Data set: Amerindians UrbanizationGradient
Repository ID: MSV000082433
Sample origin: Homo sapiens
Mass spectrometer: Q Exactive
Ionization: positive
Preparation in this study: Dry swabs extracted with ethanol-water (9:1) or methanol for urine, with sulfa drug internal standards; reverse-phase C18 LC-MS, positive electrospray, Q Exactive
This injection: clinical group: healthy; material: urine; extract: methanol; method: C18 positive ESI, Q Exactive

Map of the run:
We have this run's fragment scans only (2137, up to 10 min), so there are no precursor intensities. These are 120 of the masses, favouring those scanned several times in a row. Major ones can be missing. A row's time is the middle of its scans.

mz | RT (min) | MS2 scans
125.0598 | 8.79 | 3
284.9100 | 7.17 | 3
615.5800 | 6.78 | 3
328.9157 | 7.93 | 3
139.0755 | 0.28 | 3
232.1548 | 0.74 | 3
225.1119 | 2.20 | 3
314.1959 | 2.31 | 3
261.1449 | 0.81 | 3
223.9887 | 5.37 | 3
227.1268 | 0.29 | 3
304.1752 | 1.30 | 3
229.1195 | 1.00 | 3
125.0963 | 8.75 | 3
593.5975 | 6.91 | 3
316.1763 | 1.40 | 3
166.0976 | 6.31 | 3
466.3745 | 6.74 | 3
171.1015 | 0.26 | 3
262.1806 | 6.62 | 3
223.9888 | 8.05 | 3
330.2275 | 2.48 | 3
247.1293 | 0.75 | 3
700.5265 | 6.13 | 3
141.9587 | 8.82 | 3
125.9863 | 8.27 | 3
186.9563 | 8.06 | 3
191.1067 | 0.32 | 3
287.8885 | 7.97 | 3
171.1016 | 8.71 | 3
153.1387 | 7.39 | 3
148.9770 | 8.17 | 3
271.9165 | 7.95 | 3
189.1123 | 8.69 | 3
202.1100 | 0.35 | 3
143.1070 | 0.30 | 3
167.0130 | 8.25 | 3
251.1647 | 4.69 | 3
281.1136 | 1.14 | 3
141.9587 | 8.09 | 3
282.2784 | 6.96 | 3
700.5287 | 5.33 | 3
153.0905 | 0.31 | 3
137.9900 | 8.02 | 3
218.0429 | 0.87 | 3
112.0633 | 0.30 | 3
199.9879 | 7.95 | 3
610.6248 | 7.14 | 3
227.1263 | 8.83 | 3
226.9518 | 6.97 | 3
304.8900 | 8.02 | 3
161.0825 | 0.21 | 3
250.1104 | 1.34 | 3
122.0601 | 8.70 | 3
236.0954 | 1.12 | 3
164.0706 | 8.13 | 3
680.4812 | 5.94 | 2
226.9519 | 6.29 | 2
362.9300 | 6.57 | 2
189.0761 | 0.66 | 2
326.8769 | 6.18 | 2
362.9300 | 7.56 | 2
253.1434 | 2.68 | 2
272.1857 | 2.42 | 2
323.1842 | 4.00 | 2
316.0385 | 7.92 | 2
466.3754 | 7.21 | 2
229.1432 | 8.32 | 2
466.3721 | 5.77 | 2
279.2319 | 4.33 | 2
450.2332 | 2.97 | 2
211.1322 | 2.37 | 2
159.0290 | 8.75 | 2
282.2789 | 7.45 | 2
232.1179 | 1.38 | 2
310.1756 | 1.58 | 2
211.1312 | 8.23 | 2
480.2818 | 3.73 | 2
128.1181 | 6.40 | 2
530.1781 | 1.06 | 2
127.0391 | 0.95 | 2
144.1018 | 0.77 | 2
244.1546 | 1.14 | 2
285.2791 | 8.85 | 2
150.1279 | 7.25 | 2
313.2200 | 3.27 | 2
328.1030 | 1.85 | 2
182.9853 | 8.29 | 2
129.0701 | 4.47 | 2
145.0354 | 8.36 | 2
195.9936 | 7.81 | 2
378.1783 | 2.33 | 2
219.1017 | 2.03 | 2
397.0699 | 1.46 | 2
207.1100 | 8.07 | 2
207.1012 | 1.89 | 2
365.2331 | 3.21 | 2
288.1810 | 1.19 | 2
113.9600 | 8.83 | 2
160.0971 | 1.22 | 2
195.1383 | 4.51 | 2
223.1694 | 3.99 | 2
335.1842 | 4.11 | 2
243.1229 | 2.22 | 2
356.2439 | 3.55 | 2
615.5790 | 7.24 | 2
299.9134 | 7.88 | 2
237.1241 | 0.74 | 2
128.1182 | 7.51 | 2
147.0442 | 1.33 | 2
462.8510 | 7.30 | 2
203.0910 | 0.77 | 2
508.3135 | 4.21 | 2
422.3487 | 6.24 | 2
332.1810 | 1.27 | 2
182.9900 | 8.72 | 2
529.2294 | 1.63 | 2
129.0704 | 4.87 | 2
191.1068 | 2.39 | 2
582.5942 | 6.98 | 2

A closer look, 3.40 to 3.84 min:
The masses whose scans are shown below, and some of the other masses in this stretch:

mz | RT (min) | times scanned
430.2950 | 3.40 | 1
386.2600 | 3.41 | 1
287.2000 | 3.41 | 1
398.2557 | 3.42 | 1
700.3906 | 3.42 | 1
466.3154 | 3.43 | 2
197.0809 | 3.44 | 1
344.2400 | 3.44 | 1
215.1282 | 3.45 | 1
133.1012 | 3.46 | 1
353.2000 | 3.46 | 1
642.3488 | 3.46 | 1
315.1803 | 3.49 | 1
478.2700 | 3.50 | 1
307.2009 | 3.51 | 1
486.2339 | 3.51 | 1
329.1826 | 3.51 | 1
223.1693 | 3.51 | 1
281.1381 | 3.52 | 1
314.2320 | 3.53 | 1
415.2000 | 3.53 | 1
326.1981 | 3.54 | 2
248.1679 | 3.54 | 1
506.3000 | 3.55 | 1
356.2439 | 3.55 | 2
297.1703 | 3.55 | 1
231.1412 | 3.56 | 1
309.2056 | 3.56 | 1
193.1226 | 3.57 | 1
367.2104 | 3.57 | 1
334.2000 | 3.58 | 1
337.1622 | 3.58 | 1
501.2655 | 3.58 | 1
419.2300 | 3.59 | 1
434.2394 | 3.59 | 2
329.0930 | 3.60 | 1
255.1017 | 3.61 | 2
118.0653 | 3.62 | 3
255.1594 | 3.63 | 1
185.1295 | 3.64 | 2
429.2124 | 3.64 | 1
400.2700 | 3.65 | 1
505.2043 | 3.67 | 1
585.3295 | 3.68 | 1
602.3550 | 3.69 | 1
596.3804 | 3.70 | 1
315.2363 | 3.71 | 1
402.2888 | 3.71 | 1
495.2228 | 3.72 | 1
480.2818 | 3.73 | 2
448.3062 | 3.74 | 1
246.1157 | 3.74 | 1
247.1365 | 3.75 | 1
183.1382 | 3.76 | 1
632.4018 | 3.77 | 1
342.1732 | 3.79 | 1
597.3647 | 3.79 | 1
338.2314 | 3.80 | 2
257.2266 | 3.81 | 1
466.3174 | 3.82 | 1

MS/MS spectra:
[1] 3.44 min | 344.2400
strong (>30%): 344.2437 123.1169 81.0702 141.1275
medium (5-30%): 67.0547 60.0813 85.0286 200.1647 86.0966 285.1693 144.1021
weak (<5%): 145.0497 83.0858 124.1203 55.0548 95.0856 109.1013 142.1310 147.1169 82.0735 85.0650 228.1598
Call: Fragments with one fitting formula: 123.1169 C9H15+, 86.0966 C5H12N+, 85.0286 C4H5O2+, 81.0702 C6H9+, 67.0547 C5H7+, 60.0813 C3H10N+. No confident formula. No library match.

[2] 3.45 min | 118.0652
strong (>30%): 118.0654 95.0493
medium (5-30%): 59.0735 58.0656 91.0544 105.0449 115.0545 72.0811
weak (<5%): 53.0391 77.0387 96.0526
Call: Ion formula C8H8N+; adduct and structure open.

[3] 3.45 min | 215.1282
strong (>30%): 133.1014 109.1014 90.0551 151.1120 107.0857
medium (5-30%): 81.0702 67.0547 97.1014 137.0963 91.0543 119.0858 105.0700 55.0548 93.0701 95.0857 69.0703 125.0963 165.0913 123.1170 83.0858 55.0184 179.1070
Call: Ion C11H19O4+, likely [M+H]+ of C11H18O4; structure open. Estimated probability 0.83.
Fragment ions:
  m/z 55.0184 C3H3O+
  m/z 55.0548 C4H7+
  m/z 67.0547 C5H7+
  m/z 69.0703 C5H9+
  m/z 81.0702 C6H9+
  m/z 83.0858 C6H11+
  m/z 91.0543 C7H7+
  m/z 93.0701 C7H9+
  m/z 95.0857 C7H11+
  m/z 97.1014 C7H13+
  m/z 105.0700 C8H9+
  m/z 107.0857 C8H11+
  m/z 109.1014 C8H13+
  m/z 119.0858 C9H11+
  m/z 123.1170 C9H15+
  m/z 125.0963 C8H13O+
  m/z 133.1014 C10H13+
  m/z 137.0963 C9H13O+
  m/z 151.1120 C10H15O+
  m/z 165.0913 C10H13O2+
  m/z 179.1070 C11H15O2+

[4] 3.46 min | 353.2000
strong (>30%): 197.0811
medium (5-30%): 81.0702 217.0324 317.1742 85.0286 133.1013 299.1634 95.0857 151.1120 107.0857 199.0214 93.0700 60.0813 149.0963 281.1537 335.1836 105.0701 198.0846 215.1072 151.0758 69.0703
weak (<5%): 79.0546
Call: Fragments with one fitting formula: 133.1013 C10H13+, 107.0857 C8H11+, 105.0701 C8H9+, 95.0857 C7H11+, 93.0700 C7H9+, 85.0286 C4H5O2+, 81.0702 C6H9+, 69.0703 C5H9+, 60.0813 C3H10N+. No confident formula. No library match.

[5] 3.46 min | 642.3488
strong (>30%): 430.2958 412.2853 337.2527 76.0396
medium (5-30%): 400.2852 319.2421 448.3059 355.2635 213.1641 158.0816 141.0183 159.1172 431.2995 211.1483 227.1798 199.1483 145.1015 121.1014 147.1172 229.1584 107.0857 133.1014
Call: Tentatively CC(CCC(=O)NCC(=O)O)C1CCC2C3C(O)CC4CC(OC5OC(C(=O)O)C(O)C(O)C5O)CCC4(C)C3CC(O)C12C or a related isomer (C32H51NO12, [M+H]+). Estimated probability 0.52.
Ranked candidates for C32H51NO12 [M+H]+:
  0.09 CC(CCC(=O)NCC(=O)O)C1CCC2C3C(O)CC4CC(OC5OC(C(=O)O)C(O)C(O)C5O)CCC4(C)C3CC(O)C12C
  0.04 CC(CCC(=O)NCC(=O)O)C1CCC2C3CCC4CC(OC5OC(C(=O)O)C(O)C(O)C5O)CC(O)C4(C)C3CC(O)C12C
  0.03 CC(CCC(=O)NCC(=O)O)C1CCC2C3C(O)CC4CC(O)CCC4(C)C3CC(OC3OC(C(=O)O)C(O)C(O)C3O)C12C (in silico)
  0.84 not listed
Fragment ions:
  m/z 76.0396 C2H6NO2+
  m/z 107.0857 C8H11+
  m/z 121.1014 C9H13+
  m/z 133.1014 C10H13+
  m/z 141.0183 C6H5O4+
  m/z 145.1015 C11H13+
  m/z 147.1172 C11H15+
  m/z 158.0816 C7H12NO3+
  m/z 159.1172 C12H15+
  m/z 199.1483 C15H19+
  m/z 211.1483 C16H19+
  m/z 213.1641 C16H21+
  m/z 227.1798 C17H23+
  m/z 229.1584 C16H21O+
  m/z 319.2421 C24H31+
  m/z 337.2527 C24H33O+
  m/z 355.2635 C24H35O2+
  m/z 400.2852 C25H38NO3+
  m/z 412.2853 C26H38NO3+
  m/z 430.2958 C26H40NO4+
  m/z 448.3059 C26H42NO5+

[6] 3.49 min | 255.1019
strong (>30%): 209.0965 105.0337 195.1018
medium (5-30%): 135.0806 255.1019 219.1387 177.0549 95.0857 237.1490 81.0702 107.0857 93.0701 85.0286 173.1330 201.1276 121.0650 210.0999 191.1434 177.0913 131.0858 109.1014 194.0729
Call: [M+H]+ of C16H14O3; best candidate, uncertain: Ketoprofen, CC(C(=O)O)c1cccc(C(=O)c2ccccc2)c1. Estimated probability 0.69. Class: Benzene and substituted derivatives.
Ranked candidates for C16H14O3 [M+H]+:
  0.69 Ketoprofen, CC(C(=O)O)c1cccc(C(=O)c2ccccc2)c1
  0.31 not listed
Fragment ions:
  m/z 81.0702 C6H9+
  m/z 85.0286 C4H5O2+
  m/z 93.0701 C7H9+
  m/z 105.0337 C7H5O+
  m/z 107.0857 C8H11+
  m/z 121.0650 C8H9O+
  m/z 131.0858 C10H11+
  m/z 135.0806 C9H11O+
  m/z 177.0549 C10H9O3+
  m/z 209.0965 C15H13O+
  m/z 255.1019 C16H15O3+ precursor

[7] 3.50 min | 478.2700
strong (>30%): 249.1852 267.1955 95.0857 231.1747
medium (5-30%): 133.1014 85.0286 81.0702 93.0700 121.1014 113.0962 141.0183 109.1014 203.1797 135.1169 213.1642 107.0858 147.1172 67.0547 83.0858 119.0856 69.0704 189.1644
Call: Fragments with one fitting formula: 147.1172 C11H15+, 135.1169 C10H15+, 133.1014 C10H13+, 121.1014 C9H13+, 119.0856 C9H11+, 109.1014 C8H13+, 107.0858 C8H11+, 95.0857 C7H11+, 93.0700 C7H9+, 85.0286 C4H5O2+, 83.0858 C6H11+, 81.0702 C6H9+, 69.0704 C5H9+, 67.0547 C5H7+. Ranked ion formulas (unconfirmed): C28H36N3O4+, score 0.20. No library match.

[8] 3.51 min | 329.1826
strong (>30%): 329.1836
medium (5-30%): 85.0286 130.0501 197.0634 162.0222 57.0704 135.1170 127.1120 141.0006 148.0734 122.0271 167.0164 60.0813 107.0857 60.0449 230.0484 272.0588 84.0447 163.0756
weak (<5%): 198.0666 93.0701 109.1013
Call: Fragments with one fitting formula: 135.1170 C10H15+, 130.0501 C5H8NO3+, 109.1013 C8H13+, 107.0857 C8H11+, 93.0701 C7H9+, 85.0286 C4H5O2+, 84.0447 C4H6NO+, 60.0813 C3H10N+, 60.0449 C2H6NO+, 57.0704 C4H9+. No confident formula. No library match.

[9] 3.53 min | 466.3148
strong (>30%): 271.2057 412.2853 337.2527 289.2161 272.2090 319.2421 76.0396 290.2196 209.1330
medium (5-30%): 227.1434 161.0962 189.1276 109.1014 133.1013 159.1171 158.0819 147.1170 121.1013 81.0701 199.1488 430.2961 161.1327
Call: [M+H]+ of C26H43NO6; probably glycocholic acid, CC(CCC(=O)NCC(=O)O)C1CCC2C3C(O)CC4CC(O)CCC4(C)C3CC(O)C12C or a near isomer. Estimated probability 0.86.
Fragment ions:
  m/z 76.0396 C2H6NO2+
  m/z 81.0701 C6H9+
  m/z 109.1014 C8H13+
  m/z 121.1013 C9H13+
  m/z 133.1013 C10H13+
  m/z 147.1170 C11H15+
  m/z 158.0819 C7H12NO3+
  m/z 159.1171 C12H15+
  m/z 161.0962 C11H13O+
  m/z 161.1327 C12H17+
  m/z 189.1276 C13H17O+
  m/z 199.1488 C15H19+
  m/z 209.1330 C16H17+
  m/z 227.1434 C16H19O+
  m/z 271.2057 C19H27O+
  m/z 289.2161 C19H29O2+
  m/z 319.2421 C24H31+
  m/z 337.2527 C24H33O+
  m/z 412.2853 C26H38NO3+
  m/z 430.2961 C26H40NO4+

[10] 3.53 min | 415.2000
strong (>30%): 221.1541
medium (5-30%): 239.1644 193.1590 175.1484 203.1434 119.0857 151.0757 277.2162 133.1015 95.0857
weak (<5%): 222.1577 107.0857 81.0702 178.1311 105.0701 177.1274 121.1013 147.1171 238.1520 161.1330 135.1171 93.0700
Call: Fragments with one fitting formula: 133.1015 C10H13+, 119.0857 C9H11+, 95.0857 C7H11+. Ranked ion formulas (unconfirmed): C19H32N2O6P+, score 0.11. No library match.

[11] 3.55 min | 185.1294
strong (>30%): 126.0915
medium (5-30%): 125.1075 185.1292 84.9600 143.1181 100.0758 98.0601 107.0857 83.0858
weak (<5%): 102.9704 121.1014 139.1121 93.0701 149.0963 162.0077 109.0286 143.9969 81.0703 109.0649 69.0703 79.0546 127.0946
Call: Ion C9H17N2O2+, likely [M+H]+ of C9H16N2O2; structure open. Estimated probability 0.80.
Ranked candidates for C9H16N2O2 [M+H]+:
  0.35 N-[3-(2-oxopyrrolidin-1-yl)propyl]acetamide, CC(=O)NCCCN1CCCC1=O
  0.65 not listed
Fragment ions:
  m/z 83.0858 C6H11+
  m/z 98.0601 C5H8NO+
  m/z 100.0758 C5H10NO+
  m/z 107.0857 C8H11+
  m/z 125.1075 C7H13N2+
  m/z 126.0915 C7H12NO+
  m/z 143.1181 C7H15N2O+
  m/z 185.1292 C9H17N2O2+ precursor

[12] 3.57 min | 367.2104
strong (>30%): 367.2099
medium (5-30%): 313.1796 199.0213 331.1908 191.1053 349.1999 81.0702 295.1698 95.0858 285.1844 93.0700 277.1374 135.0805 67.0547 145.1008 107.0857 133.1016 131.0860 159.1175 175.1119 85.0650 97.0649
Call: Ion C20H31O6+, likely [M+H]+ of C20H30O6; structure open. A better scan would help confirm this. Estimated probability 0.73.
Fragment ions:
  m/z 67.0547 C5H7+
  m/z 81.0702 C6H9+
  m/z 85.0650 C5H9O+
  m/z 93.0700 C7H9+
  m/z 95.0858 C7H11+
  m/z 97.0649 C6H9O+
  m/z 107.0857 C8H11+
  m/z 131.0860 C10H11+
  m/z 133.1016 C10H13+
  m/z 135.0805 C9H11O+
  m/z 145.1008 C11H13+
  m/z 159.1175 C12H15+
  m/z 175.1119 C12H15O+
  m/z 285.1844 C19H25O2+
  m/z 295.1698 C20H23O2+
  m/z 313.1796 C20H25O3+
  m/z 331.1908 C20H27O4+
  m/z 349.1999 C20H29O5+
  m/z 367.2099 C20H31O6+ precursor

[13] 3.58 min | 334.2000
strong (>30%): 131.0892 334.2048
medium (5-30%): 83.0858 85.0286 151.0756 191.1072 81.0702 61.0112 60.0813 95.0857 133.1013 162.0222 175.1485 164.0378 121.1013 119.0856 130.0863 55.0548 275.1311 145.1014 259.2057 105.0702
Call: Fragments with one fitting formula: 145.1014 C11H13+, 133.1013 C10H13+, 121.1013 C9H13+, 119.0856 C9H11+, 105.0702 C8H9+, 95.0857 C7H11+, 85.0286 C4H5O2+, 83.0858 C6H11+, 81.0702 C6H9+, 60.0813 C3H10N+, 55.0548 C4H7+. No confident formula. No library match.

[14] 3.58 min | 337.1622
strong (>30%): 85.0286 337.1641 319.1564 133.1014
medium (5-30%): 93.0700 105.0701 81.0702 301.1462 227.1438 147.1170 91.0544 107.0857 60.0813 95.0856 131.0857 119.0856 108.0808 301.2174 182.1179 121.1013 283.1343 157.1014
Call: Best ion formula, uncertain: C16H26NaO6+. This ion alone may not settle the call. Estimated probability 0.85.
Fragment ions:
  m/z 81.0702 C6H9+
  m/z 85.0286 C4H5O2+
  m/z 91.0544 C7H7+
  m/z 93.0700 C7H9+
  m/z 95.0856 C7H11+
  m/z 105.0701 C8H9+
  m/z 107.0857 C8H11+
  m/z 119.0856 C9H11+
  m/z 121.1013 C9H13+
  m/z 131.0857 C10H11+
  m/z 133.1014 C10H13+
  m/z 147.1170 C11H15+
  m/z 157.1014 C12H13+
  m/z 337.1641 C16H26NaO6+ precursor

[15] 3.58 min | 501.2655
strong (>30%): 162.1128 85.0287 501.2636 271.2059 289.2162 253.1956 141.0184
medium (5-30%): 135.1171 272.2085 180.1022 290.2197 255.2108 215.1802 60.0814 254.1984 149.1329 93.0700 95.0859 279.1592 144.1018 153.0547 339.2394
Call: Fragments with one fitting formula: 149.1329 C11H17+, 135.1171 C10H15+, 95.0859 C7H11+, 93.0700 C7H9+, 85.0287 C4H5O2+, 60.0814 C3H10N+. Ranked ion formulas (unconfirmed): C20H41N2O12+, score 0.16. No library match.

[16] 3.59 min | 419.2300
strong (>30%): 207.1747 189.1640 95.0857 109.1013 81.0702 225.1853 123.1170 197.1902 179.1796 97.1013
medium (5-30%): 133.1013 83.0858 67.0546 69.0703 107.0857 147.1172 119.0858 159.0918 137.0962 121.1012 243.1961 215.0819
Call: Ion C20H35O9+, likely [M+H]+ of C20H34O9; structure open. Estimated probability 0.86.
Fragment ions:
  m/z 67.0546 C5H7+
  m/z 69.0703 C5H9+
  m/z 81.0702 C6H9+
  m/z 83.0858 C6H11+
  m/z 95.0857 C7H11+
  m/z 97.1013 C7H13+
  m/z 107.0857 C8H11+
  m/z 109.1013 C8H13+
  m/z 119.0858 C9H11+
  m/z 121.1012 C9H13+
  m/z 123.1170 C9H15+
  m/z 133.1013 C10H13+
  m/z 137.0962 C9H13O+
  m/z 147.1172 C11H15+
  m/z 179.1796 C13H23+
  m/z 189.1640 C14H21+
  m/z 197.1902 C13H25O+
  m/z 207.1747 C14H23O+
  m/z 225.1853 C14H25O2+
  m/z 243.1961 C14H27O3+

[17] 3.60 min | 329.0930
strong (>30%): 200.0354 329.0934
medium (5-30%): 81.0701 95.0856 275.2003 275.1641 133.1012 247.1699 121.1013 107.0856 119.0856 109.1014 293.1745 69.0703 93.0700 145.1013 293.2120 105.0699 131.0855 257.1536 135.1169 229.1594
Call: Fragments with one fitting formula: 145.1013 C11H13+, 133.1012 C10H13+, 131.0855 C10H11+, 121.1013 C9H13+, 119.0856 C9H11+, 109.1014 C8H13+, 107.0856 C8H11+, 105.0699 C8H9+, 95.0856 C7H11+, 93.0700 C7H9+, 81.0701 C6H9+, 69.0703 C5H9+. No confident formula. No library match.

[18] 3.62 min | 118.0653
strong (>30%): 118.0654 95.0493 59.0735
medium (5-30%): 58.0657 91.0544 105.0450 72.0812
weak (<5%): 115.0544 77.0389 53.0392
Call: Ion formula C8H8N+; adduct and structure open.

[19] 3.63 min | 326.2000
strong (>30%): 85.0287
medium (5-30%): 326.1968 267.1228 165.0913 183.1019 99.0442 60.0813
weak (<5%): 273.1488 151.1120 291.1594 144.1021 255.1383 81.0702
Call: Fragments with one fitting formula: 85.0287 C4H5O2+, 60.0813 C3H10N+. No confident formula. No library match.

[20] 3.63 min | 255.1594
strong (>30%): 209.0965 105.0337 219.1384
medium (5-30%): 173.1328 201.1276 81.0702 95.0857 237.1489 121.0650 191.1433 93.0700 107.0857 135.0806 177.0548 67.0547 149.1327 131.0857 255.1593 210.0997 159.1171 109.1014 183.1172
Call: Ion formula C14H23O4+; adduct and structure open. Estimated probability 1.00.
Fragment ions:
  m/z 67.0547 C5H7+
  m/z 81.0702 C6H9+
  m/z 93.0700 C7H9+
  m/z 95.0857 C7H11+
  m/z 105.0337 C7H5O+
  m/z 107.0857 C8H11+
  m/z 109.1014 C8H13+
  m/z 121.0650 C8H9O+
  m/z 131.0857 C10H11+
  m/z 135.0806 C9H11O+
  m/z 149.1327 C11H17+
  m/z 159.1171 C12H15+
  m/z 173.1328 C13H17+
  m/z 183.1172 C14H15+
  m/z 191.1433 C13H19O+
  m/z 201.1276 C14H17O+
  m/z 219.1384 C14H19O2+
  m/z 237.1489 C14H21O3+
  m/z 255.1593 C14H23O4+ precursor

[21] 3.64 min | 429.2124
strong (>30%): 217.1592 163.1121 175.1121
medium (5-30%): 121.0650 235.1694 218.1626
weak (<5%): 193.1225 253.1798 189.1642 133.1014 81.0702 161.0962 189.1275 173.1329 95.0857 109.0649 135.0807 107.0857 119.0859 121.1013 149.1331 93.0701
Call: Ion C21H33O9+, likely [M+H]+ of C21H32O9; structure open. Estimated probability 0.86.
Fragment ions:
  m/z 121.0650 C8H9O+
  m/z 163.1121 C11H15O+
  m/z 175.1121 C12H15O+
  m/z 193.1225 C12H17O2+
  m/z 217.1592 C15H21O+
  m/z 235.1694 C15H23O2+

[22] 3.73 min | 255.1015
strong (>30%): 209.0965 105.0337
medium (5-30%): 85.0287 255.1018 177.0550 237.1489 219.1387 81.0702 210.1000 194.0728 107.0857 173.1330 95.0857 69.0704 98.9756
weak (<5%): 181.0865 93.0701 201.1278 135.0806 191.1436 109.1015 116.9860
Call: [M+H]+ of C16H14O3, probably Ketoprofen, CC(C(=O)O)c1cccc(C(=O)c2ccccc2)c1. Estimated probability 0.70.
Ranked candidates for C16H14O3 [M+H]+:
  0.70 Ketoprofen, CC(C(=O)O)c1cccc(C(=O)c2ccccc2)c1
  0.30 not listed
Fragment ions:
  m/z 69.0704 C5H9+
  m/z 81.0702 C6H9+
  m/z 85.0287 C4H5O2+
  m/z 93.0701 C7H9+
  m/z 105.0337 C7H5O+ benzoyl
  m/z 107.0857 C8H11+
  m/z 135.0806 C9H11O+
  m/z 177.0550 C10H9O3+ (piece *C(=O)c1cccc(C(C)C(=O)O)c1)
  m/z 209.0965 C15H13O+
  m/z 255.1018 C16H15O3+ precursor

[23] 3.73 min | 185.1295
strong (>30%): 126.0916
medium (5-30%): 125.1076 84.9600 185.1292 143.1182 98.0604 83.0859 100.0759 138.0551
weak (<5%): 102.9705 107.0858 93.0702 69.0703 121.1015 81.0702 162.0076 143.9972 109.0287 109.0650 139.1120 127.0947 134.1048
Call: Ion C9H17N2O2+, likely [M+H]+ of C9H16N2O2; structure open. Estimated probability 0.79.
Ranked candidates for C9H16N2O2 [M+H]+:
  0.35 N-[3-(2-oxopyrrolidin-1-yl)propyl]acetamide, CC(=O)NCCCN1CCCC1=O
  0.65 not listed
Fragment ions:
  m/z 83.0859 C6H11+
  m/z 93.0702 C7H9+
  m/z 98.0604 C5H8NO+
  m/z 100.0759 C5H10NO+
  m/z 107.0858 C8H11+
  m/z 125.1076 C7H13N2+
  m/z 126.0916 C7H12NO+
  m/z 143.1182 C7H15N2O+
  m/z 185.1292 C9H17N2O2+ precursor

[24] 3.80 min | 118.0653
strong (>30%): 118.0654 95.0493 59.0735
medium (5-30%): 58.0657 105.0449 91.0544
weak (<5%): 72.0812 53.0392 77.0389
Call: Ion formula C8H8N+; adduct and structure open.

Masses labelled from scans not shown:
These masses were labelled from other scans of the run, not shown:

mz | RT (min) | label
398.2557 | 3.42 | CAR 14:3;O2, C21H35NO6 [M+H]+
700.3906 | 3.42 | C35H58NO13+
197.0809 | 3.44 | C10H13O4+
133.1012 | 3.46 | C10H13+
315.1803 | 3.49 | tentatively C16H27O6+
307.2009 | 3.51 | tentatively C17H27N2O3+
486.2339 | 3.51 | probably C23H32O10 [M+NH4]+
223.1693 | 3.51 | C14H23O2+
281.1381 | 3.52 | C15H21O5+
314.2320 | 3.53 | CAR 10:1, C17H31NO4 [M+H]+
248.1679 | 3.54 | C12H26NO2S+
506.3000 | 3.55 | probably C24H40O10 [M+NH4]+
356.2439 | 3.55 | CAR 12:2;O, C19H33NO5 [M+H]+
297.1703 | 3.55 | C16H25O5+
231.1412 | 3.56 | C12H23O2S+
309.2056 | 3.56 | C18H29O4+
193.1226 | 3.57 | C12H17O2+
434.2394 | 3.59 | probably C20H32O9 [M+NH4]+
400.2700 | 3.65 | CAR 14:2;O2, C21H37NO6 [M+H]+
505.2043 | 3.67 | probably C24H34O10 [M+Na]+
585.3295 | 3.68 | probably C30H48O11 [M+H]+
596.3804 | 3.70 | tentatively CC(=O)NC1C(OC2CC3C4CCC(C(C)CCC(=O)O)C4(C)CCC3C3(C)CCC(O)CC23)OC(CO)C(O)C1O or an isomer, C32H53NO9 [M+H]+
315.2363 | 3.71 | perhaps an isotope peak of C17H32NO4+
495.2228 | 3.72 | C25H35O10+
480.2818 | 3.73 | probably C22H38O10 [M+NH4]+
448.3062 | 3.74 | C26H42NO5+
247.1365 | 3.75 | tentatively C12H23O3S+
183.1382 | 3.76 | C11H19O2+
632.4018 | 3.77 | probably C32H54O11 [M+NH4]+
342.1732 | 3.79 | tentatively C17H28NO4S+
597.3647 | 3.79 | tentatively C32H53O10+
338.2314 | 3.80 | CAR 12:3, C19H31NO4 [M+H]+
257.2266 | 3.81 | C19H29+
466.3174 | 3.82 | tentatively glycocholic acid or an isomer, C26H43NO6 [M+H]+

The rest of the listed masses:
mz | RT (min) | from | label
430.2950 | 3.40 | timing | probably [M+H-2H2O]+ of the molecule that gives 466.3154 (likely glycocholic acid or an isomer)
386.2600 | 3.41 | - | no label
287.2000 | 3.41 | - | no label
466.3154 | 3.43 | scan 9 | likely glycocholic acid or an isomer, C26H43NO6 [M+H]+
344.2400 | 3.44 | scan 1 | no label
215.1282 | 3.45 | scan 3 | probably C11H18O4 [M+H]+
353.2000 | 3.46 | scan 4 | no label
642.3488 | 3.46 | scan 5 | tentatively CC(CCC(=O)NCC(=O)O)C1CCC2C3C(O)CC4CC(OC5OC(C(=O)O)C(O)C(O)C5O)CCC4(C)C3CC(O)C12C or an isomer, C32H51NO12 [M+H]+
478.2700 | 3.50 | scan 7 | no label
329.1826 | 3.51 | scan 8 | no label
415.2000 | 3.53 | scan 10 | no label
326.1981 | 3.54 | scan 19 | no label
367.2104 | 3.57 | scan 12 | probably C20H30O6 [M+H]+
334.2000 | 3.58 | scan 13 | no label
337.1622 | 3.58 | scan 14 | tentatively C16H26NaO6+
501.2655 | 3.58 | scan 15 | no label
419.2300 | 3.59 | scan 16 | probably C20H34O9 [M+H]+
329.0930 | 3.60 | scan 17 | no label
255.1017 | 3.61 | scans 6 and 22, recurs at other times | likely Ketoprofen, C16H14O3 [M+H]+ (perhaps background, or a peak's tail)
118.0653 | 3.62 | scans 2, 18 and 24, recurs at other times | probably C8H8N+ (perhaps background, or a peak's tail)
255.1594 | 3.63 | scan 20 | C14H23O4+
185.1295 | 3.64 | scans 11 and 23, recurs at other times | probably C9H16N2O2 [M+H]+ (perhaps background, or a peak's tail)
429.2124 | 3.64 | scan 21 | probably C21H32O9 [M+H]+
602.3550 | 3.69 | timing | probably [M+NH4]+ of the molecule that gives 585.3295 (C30H48O11)
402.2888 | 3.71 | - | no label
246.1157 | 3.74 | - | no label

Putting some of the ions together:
- At 3.43 min, 2 masses probably come from one molecule, likely glycocholic acid or an isomer (C26H43NO6): 466.3154 [M+H]+ and 430.2950 [M+H-2H2O]+.
- At 3.68 min, 2 masses probably come from one molecule, C30H48O11: 585.3295 [M+H]+ and 602.3550 [M+NH4]+.